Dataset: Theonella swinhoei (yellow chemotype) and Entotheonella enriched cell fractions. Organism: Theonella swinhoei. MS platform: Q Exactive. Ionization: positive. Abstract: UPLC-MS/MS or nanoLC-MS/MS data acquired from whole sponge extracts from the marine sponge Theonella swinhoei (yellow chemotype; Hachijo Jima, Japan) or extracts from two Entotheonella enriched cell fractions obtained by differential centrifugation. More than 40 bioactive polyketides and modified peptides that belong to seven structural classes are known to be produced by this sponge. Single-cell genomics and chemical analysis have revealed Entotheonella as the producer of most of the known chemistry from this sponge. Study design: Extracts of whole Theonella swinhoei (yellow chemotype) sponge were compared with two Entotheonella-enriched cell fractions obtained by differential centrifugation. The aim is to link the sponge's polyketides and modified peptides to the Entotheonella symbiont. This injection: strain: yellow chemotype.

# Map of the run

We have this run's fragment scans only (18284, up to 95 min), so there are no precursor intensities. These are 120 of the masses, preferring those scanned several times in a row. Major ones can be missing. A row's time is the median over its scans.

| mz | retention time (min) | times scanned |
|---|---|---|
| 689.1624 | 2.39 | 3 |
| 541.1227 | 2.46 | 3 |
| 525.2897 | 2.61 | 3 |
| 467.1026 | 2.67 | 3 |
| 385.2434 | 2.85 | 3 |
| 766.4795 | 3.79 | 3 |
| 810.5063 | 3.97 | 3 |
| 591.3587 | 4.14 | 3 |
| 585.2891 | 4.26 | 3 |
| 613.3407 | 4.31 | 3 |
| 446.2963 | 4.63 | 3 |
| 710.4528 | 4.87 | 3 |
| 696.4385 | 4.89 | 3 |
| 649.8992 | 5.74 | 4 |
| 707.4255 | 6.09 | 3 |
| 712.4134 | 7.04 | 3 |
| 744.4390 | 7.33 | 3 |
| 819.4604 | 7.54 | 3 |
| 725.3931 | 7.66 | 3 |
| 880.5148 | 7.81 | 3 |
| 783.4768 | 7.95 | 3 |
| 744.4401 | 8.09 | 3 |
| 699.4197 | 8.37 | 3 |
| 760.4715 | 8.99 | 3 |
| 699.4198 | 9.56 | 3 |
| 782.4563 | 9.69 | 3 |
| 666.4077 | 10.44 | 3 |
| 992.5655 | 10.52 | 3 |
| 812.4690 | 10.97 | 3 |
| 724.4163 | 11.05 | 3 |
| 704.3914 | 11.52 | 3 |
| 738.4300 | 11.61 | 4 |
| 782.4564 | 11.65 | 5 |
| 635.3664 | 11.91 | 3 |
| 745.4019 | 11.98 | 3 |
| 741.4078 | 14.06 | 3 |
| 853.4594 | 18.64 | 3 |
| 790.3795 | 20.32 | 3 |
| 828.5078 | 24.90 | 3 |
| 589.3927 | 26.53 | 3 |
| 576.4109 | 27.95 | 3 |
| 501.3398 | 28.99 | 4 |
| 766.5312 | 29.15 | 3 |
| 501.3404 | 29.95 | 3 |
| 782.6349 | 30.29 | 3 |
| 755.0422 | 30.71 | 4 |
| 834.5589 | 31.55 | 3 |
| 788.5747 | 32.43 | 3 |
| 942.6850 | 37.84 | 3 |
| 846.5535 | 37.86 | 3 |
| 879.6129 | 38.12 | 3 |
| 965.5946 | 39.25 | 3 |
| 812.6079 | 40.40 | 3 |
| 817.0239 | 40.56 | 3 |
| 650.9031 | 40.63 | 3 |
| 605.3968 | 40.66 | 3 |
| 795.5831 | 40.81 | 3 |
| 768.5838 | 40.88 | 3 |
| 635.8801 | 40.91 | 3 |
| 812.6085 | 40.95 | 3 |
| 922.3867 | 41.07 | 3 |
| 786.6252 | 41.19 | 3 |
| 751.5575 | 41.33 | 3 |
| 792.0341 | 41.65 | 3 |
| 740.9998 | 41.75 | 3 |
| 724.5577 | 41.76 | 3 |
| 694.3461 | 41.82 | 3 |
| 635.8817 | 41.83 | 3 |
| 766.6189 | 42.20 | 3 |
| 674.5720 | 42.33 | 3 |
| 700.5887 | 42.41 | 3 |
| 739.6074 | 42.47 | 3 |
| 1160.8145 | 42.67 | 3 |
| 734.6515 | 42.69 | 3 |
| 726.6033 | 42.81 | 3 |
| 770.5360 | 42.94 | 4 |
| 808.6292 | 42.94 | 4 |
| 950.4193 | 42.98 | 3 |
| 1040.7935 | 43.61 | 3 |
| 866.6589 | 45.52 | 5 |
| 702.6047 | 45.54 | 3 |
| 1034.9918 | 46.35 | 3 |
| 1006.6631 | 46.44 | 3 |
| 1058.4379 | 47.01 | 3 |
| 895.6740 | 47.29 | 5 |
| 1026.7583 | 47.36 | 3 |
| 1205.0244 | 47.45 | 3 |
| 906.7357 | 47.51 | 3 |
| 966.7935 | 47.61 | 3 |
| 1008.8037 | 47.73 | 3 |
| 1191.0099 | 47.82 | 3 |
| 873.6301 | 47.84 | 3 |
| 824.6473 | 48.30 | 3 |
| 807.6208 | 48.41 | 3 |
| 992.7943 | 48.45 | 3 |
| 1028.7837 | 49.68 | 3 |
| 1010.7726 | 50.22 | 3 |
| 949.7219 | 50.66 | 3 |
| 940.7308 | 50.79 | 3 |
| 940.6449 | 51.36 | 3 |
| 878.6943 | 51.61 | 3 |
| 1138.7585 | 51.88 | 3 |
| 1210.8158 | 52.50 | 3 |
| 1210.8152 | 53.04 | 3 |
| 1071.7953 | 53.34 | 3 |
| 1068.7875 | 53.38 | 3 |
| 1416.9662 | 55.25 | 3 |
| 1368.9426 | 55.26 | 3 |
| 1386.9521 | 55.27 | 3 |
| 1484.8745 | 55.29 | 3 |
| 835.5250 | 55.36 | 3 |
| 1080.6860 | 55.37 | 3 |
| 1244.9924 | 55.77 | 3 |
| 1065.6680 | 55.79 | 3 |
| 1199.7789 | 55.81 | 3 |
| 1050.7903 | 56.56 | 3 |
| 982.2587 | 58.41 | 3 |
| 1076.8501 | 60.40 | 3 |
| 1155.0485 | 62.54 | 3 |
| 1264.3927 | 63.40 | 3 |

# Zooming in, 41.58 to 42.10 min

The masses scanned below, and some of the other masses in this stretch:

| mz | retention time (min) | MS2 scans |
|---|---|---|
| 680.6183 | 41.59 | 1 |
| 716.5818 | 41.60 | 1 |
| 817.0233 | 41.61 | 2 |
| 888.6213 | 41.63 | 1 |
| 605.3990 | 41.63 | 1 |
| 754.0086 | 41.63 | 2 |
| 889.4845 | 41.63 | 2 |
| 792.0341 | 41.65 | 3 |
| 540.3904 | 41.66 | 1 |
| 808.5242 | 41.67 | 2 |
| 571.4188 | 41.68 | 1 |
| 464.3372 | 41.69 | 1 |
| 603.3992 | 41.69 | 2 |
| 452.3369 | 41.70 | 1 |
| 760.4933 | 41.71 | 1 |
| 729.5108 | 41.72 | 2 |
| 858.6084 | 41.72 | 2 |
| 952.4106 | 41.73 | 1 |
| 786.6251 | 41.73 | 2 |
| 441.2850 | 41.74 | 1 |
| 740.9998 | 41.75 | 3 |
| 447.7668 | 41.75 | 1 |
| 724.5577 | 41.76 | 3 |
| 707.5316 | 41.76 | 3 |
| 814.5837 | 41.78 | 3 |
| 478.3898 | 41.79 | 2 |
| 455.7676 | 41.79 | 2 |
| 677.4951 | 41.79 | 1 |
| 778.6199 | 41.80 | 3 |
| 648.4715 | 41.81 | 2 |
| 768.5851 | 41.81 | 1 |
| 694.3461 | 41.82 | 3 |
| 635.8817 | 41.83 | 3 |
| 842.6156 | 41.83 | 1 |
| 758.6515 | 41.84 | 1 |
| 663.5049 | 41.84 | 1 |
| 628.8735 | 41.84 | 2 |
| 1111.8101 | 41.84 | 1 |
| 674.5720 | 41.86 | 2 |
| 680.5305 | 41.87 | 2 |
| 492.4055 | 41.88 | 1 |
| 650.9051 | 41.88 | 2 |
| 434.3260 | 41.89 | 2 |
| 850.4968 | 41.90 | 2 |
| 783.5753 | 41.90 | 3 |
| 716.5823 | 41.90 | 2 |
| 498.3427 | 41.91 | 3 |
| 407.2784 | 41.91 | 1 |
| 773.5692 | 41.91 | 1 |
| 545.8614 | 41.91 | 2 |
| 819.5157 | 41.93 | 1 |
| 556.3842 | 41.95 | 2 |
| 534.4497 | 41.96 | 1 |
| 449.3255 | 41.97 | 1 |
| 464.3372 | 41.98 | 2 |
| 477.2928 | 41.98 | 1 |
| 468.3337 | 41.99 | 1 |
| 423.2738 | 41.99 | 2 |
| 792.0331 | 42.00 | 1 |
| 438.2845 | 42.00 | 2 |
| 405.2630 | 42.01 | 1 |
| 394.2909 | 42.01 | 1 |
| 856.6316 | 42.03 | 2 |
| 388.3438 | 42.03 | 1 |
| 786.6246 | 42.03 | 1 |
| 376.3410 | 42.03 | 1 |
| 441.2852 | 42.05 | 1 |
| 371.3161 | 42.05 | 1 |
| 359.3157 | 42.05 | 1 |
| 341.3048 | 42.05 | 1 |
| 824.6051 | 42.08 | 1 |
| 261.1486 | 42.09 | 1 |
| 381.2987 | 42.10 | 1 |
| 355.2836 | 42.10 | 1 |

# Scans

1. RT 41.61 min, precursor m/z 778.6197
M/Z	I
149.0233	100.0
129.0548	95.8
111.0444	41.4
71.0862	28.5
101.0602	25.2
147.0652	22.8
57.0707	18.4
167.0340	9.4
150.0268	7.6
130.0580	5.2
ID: Fragments with one fitting formula: 71.0862 C5H11+, 57.0707 C4H9+. No formula scored well. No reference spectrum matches.

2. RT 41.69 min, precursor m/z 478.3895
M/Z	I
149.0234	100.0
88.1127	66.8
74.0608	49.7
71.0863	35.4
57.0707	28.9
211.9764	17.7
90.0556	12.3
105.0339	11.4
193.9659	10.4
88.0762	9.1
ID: Ion formula probably C29H52NO4+. Estimated probability 0.72.
Peak assignments: m/z 57.0707 C4H9+ | m/z 71.0863 C5H11+ | m/z 105.0339 C7H5O+

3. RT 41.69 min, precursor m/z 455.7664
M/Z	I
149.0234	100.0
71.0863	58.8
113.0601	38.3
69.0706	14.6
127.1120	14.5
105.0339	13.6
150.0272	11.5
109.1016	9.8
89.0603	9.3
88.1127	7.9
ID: Fragments with one fitting formula: 89.0603 C4H9O2+, 88.1127 C5H14N+, 71.0863 C5H11+, 69.0706 C5H9+. No formula scored well. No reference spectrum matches.

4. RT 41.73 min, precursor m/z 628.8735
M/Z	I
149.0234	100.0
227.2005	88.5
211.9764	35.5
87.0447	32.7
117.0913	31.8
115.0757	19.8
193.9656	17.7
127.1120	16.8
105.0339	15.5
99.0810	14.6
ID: Fragments with one fitting formula: 87.0447 C4H7O2+. No formula scored well. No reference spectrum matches.

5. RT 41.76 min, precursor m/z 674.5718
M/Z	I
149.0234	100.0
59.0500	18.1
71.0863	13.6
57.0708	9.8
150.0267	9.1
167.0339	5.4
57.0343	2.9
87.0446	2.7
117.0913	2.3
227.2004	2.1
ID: Fragments with one fitting formula: 71.0863 C5H11+, 59.0500 C3H7O+, 57.0708 C4H9+. No formula scored well. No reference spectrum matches.

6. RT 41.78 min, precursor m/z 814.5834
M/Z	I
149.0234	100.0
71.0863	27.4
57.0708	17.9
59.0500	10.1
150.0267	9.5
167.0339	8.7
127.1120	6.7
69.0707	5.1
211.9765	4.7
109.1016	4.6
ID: Fragments with one fitting formula: 71.0863 C5H11+, 69.0707 C5H9+, 59.0500 C3H7O+, 57.0708 C4H9+. No formula scored well. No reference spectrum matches.

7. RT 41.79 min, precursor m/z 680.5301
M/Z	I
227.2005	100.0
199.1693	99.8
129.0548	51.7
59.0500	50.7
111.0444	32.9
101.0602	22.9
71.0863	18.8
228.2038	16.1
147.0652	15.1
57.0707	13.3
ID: Ion formula probably C36H74NO10+. Estimated probability 0.64.
Peak assignments: m/z 57.0707 C4H9+ | m/z 59.0500 C3H7O+ | m/z 71.0863 C5H11+ | m/z 101.0602 C5H9O2+ | m/z 111.0444 C6H7O2+ | m/z 129.0548 C6H9O3+ | m/z 147.0652 C6H11O4+ | m/z 199.1693 C12H23O2+ | m/z 227.2005 C14H27O2+

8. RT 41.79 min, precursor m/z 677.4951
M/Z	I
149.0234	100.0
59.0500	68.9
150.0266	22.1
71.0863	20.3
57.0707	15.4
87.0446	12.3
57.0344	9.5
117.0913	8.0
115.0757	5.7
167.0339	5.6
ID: Fragments with one fitting formula: 87.0446 C4H7O2+, 71.0863 C5H11+, 59.0500 C3H7O+, 57.0707 C4H9+, 57.0344 C3H5O+. No formula scored well. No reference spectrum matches.

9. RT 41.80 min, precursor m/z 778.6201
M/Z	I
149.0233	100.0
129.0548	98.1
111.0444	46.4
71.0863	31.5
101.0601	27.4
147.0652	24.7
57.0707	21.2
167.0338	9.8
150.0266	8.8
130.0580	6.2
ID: Fragments with one fitting formula: 71.0863 C5H11+, 57.0707 C4H9+. No formula scored well. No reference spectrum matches.

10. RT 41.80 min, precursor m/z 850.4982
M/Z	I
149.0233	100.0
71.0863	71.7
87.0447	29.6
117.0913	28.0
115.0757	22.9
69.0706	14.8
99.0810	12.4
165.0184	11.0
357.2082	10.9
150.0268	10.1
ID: Fragments with one fitting formula: 87.0447 C4H7O2+, 71.0863 C5H11+, 69.0706 C5H9+. No formula scored well. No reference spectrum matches.

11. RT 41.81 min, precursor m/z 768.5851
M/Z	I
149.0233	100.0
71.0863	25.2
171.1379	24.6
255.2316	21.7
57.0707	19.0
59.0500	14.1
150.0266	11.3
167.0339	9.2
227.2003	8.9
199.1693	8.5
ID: Fragments with one fitting formula: 71.0863 C5H11+, 59.0500 C3H7O+, 57.0707 C4H9+. No formula scored well. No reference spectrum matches.

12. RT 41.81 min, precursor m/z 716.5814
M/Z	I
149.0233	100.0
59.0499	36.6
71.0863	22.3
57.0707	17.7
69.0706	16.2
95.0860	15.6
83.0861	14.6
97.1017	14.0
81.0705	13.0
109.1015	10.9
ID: Fragments with one fitting formula: 97.1017 C7H13+, 83.0861 C6H11+, 81.0705 C6H9+, 71.0863 C5H11+, 69.0706 C5H9+, 59.0499 C3H7O+, 57.0707 C4H9+. No formula scored well. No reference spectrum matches.

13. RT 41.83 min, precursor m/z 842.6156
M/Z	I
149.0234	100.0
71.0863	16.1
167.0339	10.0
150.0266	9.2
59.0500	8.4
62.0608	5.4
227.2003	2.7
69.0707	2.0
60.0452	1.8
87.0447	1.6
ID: Fragments with one fitting formula: 71.0863 C5H11+, 62.0608 C2H8NO+, 59.0500 C3H7O+. No formula scored well. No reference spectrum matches.

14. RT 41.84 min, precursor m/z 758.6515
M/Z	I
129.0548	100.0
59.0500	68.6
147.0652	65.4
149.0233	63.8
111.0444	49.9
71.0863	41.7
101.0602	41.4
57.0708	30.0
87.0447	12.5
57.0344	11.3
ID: [2M+NH4]+ of C22H42O4; best candidate, uncertain: Di(2-ethylhexyl) adipate, CCCCC(CC)COC(=O)CCCCC(=O)OCC(CC)CCCC. Another ion of the same compound would help confirm this. Estimated probability 0.54.
Peak assignments: m/z 57.0344 C3H5O+ | m/z 57.0708 C4H9+ | m/z 59.0500 C3H7O+ | m/z 71.0863 C5H11+ | m/z 87.0447 C4H7O2+ | m/z 101.0602 C5H9O2+ | m/z 111.0444 C6H7O2+ | m/z 129.0548 C6H9O3+ | m/z 147.0652 C6H11O4+

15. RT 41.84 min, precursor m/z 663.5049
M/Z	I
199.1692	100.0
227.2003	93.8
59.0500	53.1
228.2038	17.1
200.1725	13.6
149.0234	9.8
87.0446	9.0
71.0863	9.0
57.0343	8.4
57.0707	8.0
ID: Fragments with one fitting formula: 87.0446 C4H7O2+, 71.0863 C5H11+, 59.0500 C3H7O+, 57.0707 C4H9+, 57.0343 C3H5O+. Formula candidates: C36H71O10+ 0.17. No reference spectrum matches.

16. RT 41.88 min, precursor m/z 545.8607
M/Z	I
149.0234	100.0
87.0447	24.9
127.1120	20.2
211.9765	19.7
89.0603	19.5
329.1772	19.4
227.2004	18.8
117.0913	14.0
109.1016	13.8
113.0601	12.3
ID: Fragments with one fitting formula: 89.0603 C4H9O2+, 87.0447 C4H7O2+. Often a marker: 89.0603 (polyethylene glycol unit); isomers are possible. No formula scored well. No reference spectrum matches.

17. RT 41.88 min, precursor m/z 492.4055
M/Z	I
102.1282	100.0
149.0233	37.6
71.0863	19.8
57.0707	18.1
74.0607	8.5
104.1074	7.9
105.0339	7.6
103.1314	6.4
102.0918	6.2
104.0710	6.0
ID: Ion formula probably C30H54NO4+. The call may need more than this one scan. Estimated probability 0.67.
Peak assignments: m/z 57.0707 C4H9+ | m/z 71.0863 C5H11+ | m/z 105.0339 C7H5O+

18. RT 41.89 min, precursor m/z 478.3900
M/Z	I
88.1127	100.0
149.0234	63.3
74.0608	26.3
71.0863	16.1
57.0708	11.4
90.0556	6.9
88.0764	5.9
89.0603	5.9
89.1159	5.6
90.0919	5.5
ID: Fragments with one fitting formula: 90.0919 C4H12NO+, 90.0556 C3H8NO2+, 89.0603 C4H9O2+, 88.1127 C5H14N+, 88.0764 C4H10NO+, 74.0608 C3H8NO+, 71.0863 C5H11+, 57.0708 C4H9+. Formula candidates: C26H56NO4S+ 0.09. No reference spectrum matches.

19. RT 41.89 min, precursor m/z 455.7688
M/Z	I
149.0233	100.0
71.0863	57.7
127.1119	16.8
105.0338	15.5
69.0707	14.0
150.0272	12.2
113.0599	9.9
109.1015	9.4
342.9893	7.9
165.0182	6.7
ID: Fragments with one fitting formula: 71.0863 C5H11+, 69.0707 C5H9+. No formula scored well. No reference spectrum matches.

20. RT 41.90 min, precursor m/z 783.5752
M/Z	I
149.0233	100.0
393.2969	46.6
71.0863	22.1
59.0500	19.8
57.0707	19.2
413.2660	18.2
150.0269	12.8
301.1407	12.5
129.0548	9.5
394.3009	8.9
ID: Fragments with one fitting formula: 71.0863 C5H11+, 59.0500 C3H7O+, 57.0707 C4H9+. No formula scored well. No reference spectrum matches.

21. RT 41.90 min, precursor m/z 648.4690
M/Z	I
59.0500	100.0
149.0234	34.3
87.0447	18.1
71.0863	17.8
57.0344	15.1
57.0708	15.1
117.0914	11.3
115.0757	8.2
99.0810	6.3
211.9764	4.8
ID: Ion formula probably C34H66NO10+. The call may need more than this one scan. Estimated probability 0.55.
Peak assignments: m/z 57.0344 C3H5O+ | m/z 57.0708 C4H9+ | m/z 59.0500 C3H7O+ | m/z 71.0863 C5H11+ | m/z 87.0447 C4H7O2+ | m/z 99.0810 C6H11O+ | m/z 115.0757 C6H11O2+ | m/z 117.0914 C6H13O2+

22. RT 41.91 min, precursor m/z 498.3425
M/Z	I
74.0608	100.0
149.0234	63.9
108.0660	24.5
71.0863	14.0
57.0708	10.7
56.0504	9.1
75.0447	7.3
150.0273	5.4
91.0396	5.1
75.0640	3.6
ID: Fragments with one fitting formula: 108.0660 C3H10NO3+, 75.0447 C3H7O2+, 74.0608 C3H8NO+, 71.0863 C5H11+, 57.0708 C4H9+, 56.0504 C3H6N+. No formula scored well. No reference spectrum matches.

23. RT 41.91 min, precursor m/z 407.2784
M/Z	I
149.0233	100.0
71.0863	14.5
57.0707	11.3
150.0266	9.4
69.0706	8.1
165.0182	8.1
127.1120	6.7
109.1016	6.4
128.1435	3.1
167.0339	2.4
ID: Likely formula C24H38O5 ([M+H]+, ion C24H39O5+). Estimated probability 0.95. Class: Benzene and substituted derivatives.
Peak assignments: m/z 57.0707 C4H9+ | m/z 69.0706 C5H9+ | m/z 71.0863 C5H11+ | m/z 109.1016 C8H13+ | m/z 127.1120 C8H15O+ | m/z 165.0182 C8H5O4+

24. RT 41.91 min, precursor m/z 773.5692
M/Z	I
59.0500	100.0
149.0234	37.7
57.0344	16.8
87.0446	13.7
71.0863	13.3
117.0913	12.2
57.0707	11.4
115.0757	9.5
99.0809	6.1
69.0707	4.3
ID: [M+H]+ of C39H80O14; best candidate, uncertain: CC(O)COC(C)COC(C)COC(C)COC(C)COC(C)COC(C)COC(C)COC(C)COC(C)COC(C)COC(C)COC(C)CO. Estimated probability 0.56. Class: Organooxygen compounds.
Candidates for C39H80O14 [M+H]+, with the chance of each: CC(O)COC(C)COC(C)COC(C)COC(C)COC(C)COC(C)COC(C)COC(C)COC(C)COC(C)COC(C)COC(C)CO (56%) | other (44%)
Peak assignments: m/z 57.0344 C3H5O+ | m/z 57.0707 C4H9+ | m/z 59.0500 C3H7O+ | m/z 69.0707 C5H9+ | m/z 71.0863 C5H11+ | m/z 87.0446 C4H7O2+ | m/z 99.0809 C6H11O+ | m/z 115.0757 C6H11O2+ | m/z 117.0913 C6H13O2+

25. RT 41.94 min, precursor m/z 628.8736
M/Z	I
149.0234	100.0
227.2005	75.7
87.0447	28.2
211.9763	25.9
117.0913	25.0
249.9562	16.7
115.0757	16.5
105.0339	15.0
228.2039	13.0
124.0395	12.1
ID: Fragments with one fitting formula: 87.0447 C4H7O2+. No formula scored well. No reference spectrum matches.

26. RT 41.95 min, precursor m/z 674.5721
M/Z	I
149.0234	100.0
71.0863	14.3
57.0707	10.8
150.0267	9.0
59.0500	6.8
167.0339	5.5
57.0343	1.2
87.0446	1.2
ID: Fragments with one fitting formula: 71.0863 C5H11+, 59.0500 C3H7O+, 57.0707 C4H9+. No formula scored well. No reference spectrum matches.

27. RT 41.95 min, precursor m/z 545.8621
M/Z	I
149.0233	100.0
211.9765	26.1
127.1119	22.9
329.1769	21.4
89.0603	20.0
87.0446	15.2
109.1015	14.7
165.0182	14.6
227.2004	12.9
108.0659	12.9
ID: Fragments with one fitting formula: 108.0659 C3H10NO3+, 89.0603 C4H9O2+, 87.0446 C4H7O2+. Often a marker: 89.0603 (polyethylene glycol unit); isomers are possible. No formula scored well. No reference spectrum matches.

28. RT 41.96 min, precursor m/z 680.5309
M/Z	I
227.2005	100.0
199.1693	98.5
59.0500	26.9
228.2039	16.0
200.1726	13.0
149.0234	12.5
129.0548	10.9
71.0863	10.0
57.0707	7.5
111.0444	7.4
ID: Ion formula probably C36H74NO10+. Estimated probability 0.64.
Peak assignments: m/z 57.0707 C4H9+ | m/z 59.0500 C3H7O+ | m/z 71.0863 C5H11+ | m/z 111.0444 C6H7O2+ | m/z 129.0548 C6H9O3+ | m/z 199.1693 C12H23O2+ | m/z 227.2005 C14H27O2+

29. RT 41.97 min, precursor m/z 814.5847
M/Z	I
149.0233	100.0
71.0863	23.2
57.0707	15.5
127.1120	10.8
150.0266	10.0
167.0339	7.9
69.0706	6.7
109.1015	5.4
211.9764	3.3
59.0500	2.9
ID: Ion formula probably C41H84NO14+. Another ion of the same compound would help confirm this. Estimated probability 0.72.
Peak assignments: m/z 57.0707 C4H9+ | m/z 69.0706 C5H9+ | m/z 71.0863 C5H11+ | m/z 109.1015 C8H13+ | m/z 127.1120 C8H15O+ | m/z 167.0339 C8H7O4+

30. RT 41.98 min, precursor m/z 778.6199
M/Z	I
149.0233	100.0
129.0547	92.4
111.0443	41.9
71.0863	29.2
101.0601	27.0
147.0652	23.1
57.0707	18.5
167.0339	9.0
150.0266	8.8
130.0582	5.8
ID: Fragments with one fitting formula: 71.0863 C5H11+, 57.0707 C4H9+. No formula scored well. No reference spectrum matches.

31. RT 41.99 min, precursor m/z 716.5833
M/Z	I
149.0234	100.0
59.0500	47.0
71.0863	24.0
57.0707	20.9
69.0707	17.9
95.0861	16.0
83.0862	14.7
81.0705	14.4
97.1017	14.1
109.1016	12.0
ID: Fragments with one fitting formula: 97.1017 C7H13+, 83.0862 C6H11+, 81.0705 C6H9+, 71.0863 C5H11+, 69.0707 C5H9+, 59.0500 C3H7O+, 57.0707 C4H9+. No formula scored well. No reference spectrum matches.

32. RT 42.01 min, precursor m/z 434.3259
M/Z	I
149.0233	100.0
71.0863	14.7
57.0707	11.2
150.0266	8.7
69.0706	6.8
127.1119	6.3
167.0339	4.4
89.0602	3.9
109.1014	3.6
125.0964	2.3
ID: Ion formula probably C26H44NO4+. Estimated probability 0.70.
Peak assignments: m/z 57.0707 C4H9+ | m/z 69.0706 C5H9+ | m/z 71.0863 C5H11+ | m/z 127.1119 C8H15O+ | m/z 167.0339 C8H7O4+

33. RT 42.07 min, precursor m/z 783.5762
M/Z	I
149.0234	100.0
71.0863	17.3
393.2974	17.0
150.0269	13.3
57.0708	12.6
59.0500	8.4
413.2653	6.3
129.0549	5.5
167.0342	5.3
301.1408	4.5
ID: Fragments with one fitting formula: 71.0863 C5H11+, 59.0500 C3H7O+, 57.0708 C4H9+. No formula scored well. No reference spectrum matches.

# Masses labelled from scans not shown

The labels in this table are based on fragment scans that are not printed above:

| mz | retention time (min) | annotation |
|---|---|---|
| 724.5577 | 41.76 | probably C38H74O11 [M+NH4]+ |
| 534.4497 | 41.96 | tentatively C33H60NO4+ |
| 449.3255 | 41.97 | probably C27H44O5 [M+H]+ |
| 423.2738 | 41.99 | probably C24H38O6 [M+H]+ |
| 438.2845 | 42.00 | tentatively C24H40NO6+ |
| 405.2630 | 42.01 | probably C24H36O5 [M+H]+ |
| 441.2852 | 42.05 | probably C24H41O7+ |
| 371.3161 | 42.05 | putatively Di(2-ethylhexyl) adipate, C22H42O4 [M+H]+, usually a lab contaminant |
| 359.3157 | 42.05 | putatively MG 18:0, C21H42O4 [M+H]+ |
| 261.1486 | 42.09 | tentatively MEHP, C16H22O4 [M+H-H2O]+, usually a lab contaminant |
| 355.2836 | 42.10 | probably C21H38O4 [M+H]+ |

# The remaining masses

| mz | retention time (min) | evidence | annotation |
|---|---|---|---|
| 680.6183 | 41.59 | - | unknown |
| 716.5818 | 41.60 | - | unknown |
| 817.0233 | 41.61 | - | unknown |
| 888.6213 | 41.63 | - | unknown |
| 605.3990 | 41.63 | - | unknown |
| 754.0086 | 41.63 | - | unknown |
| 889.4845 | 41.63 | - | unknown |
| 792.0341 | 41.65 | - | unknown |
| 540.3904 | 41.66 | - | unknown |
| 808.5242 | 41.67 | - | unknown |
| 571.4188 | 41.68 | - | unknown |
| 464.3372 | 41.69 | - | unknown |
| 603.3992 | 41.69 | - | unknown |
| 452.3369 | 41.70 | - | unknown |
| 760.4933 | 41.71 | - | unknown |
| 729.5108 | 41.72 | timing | probably [M+Na]+ of the molecule that gives 724.5577 (C38H74O11) |
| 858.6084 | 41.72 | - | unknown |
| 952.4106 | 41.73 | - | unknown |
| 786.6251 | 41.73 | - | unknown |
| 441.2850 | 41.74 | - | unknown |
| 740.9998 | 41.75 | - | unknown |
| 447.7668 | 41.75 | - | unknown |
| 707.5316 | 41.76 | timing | probably [M+H]+ of the molecule that gives 724.5577 (C38H74O11) |
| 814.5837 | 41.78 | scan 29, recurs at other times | tentatively C41H84NO14+ (perhaps background, or a peak's tail) |
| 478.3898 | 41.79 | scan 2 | tentatively C29H52NO4+ |
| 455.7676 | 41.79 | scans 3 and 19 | unknown |
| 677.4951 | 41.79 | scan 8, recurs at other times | unknown (perhaps background, or a peak's tail) |
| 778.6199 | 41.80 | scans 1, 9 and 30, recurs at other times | unknown (perhaps background, or a peak's tail) |
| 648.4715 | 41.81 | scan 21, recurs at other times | tentatively C34H66NO10+ (perhaps background, or a peak's tail) |
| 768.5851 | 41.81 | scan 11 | unknown |
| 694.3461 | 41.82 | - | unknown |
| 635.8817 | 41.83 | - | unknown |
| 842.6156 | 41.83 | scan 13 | unknown |
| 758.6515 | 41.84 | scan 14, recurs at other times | tentatively Di(2-ethylhexyl) adipate, C22H42O4 [2M+NH4]+, usually a lab contaminant (perhaps background, or a peak's tail) |
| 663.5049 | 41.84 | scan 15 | unknown |
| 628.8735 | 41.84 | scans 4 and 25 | unknown |
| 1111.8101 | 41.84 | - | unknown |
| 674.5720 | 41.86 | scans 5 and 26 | unknown |
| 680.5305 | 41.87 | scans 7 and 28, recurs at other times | tentatively C36H74NO10+ (perhaps background, or a peak's tail) |
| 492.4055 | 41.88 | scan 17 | tentatively C30H54NO4+ |
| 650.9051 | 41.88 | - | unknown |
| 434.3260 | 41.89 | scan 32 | tentatively C26H44NO4+ |
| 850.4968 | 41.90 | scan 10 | unknown |
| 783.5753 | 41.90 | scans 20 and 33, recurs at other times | unknown (perhaps background, or a peak's tail) |
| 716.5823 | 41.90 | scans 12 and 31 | unknown |
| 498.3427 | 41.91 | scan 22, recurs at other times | unknown (perhaps background, or a peak's tail) |
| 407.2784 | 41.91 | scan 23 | probably C24H38O5 [M+H]+ |
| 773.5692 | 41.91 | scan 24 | tentatively CC(O)COC(C)COC(C)COC(C)COC(C)COC(C)COC(C)COC(C)COC(C)COC(C)COC(C)COC(C)COC(C)CO, C39H80O14 [M+H]+, usually a lab contaminant |
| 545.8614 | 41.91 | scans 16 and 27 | unknown |
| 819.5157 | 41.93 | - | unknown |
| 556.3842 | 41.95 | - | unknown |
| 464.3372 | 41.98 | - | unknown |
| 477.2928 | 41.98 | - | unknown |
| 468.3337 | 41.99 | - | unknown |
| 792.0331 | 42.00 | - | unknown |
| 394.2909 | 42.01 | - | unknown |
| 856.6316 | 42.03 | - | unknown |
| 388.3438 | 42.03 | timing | probably [M+NH4]+ of the molecule that gives 371.3161 (putatively Di(2-ethylhexyl) adipate), usually a lab contaminant |
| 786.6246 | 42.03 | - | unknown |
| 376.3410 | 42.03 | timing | probably [M+NH4]+ of the molecule that gives 359.3157 (putatively MG 18:0) |
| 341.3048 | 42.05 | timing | probably [M+H-H2O]+ of the molecule that gives 359.3157 (putatively MG 18:0) |
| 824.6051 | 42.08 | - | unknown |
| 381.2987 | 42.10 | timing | probably [M+Na]+ of the molecule that gives 359.3157 (putatively MG 18:0) |

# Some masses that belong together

- At 41.76 min, 3 masses probably come from one molecule, C38H74O11: 724.5577 [M+NH4]+, 707.5316 [M+H]+ and 729.5108 [M+Na]+.
- At 42.05 min, 2 masses probably come from one molecule, putatively Di(2-ethylhexyl) adipate (C22H42O4), usually a lab contaminant: 371.3161 [M+H]+ and 388.3438 [M+NH4]+.
- At 42.05 min, 4 masses probably come from one molecule, putatively MG 18:0 (C21H42O4): 359.3157 [M+H]+, 381.2987 [M+Na]+, 376.3410 [M+NH4]+ and 341.3048 [M+H-H2O]+.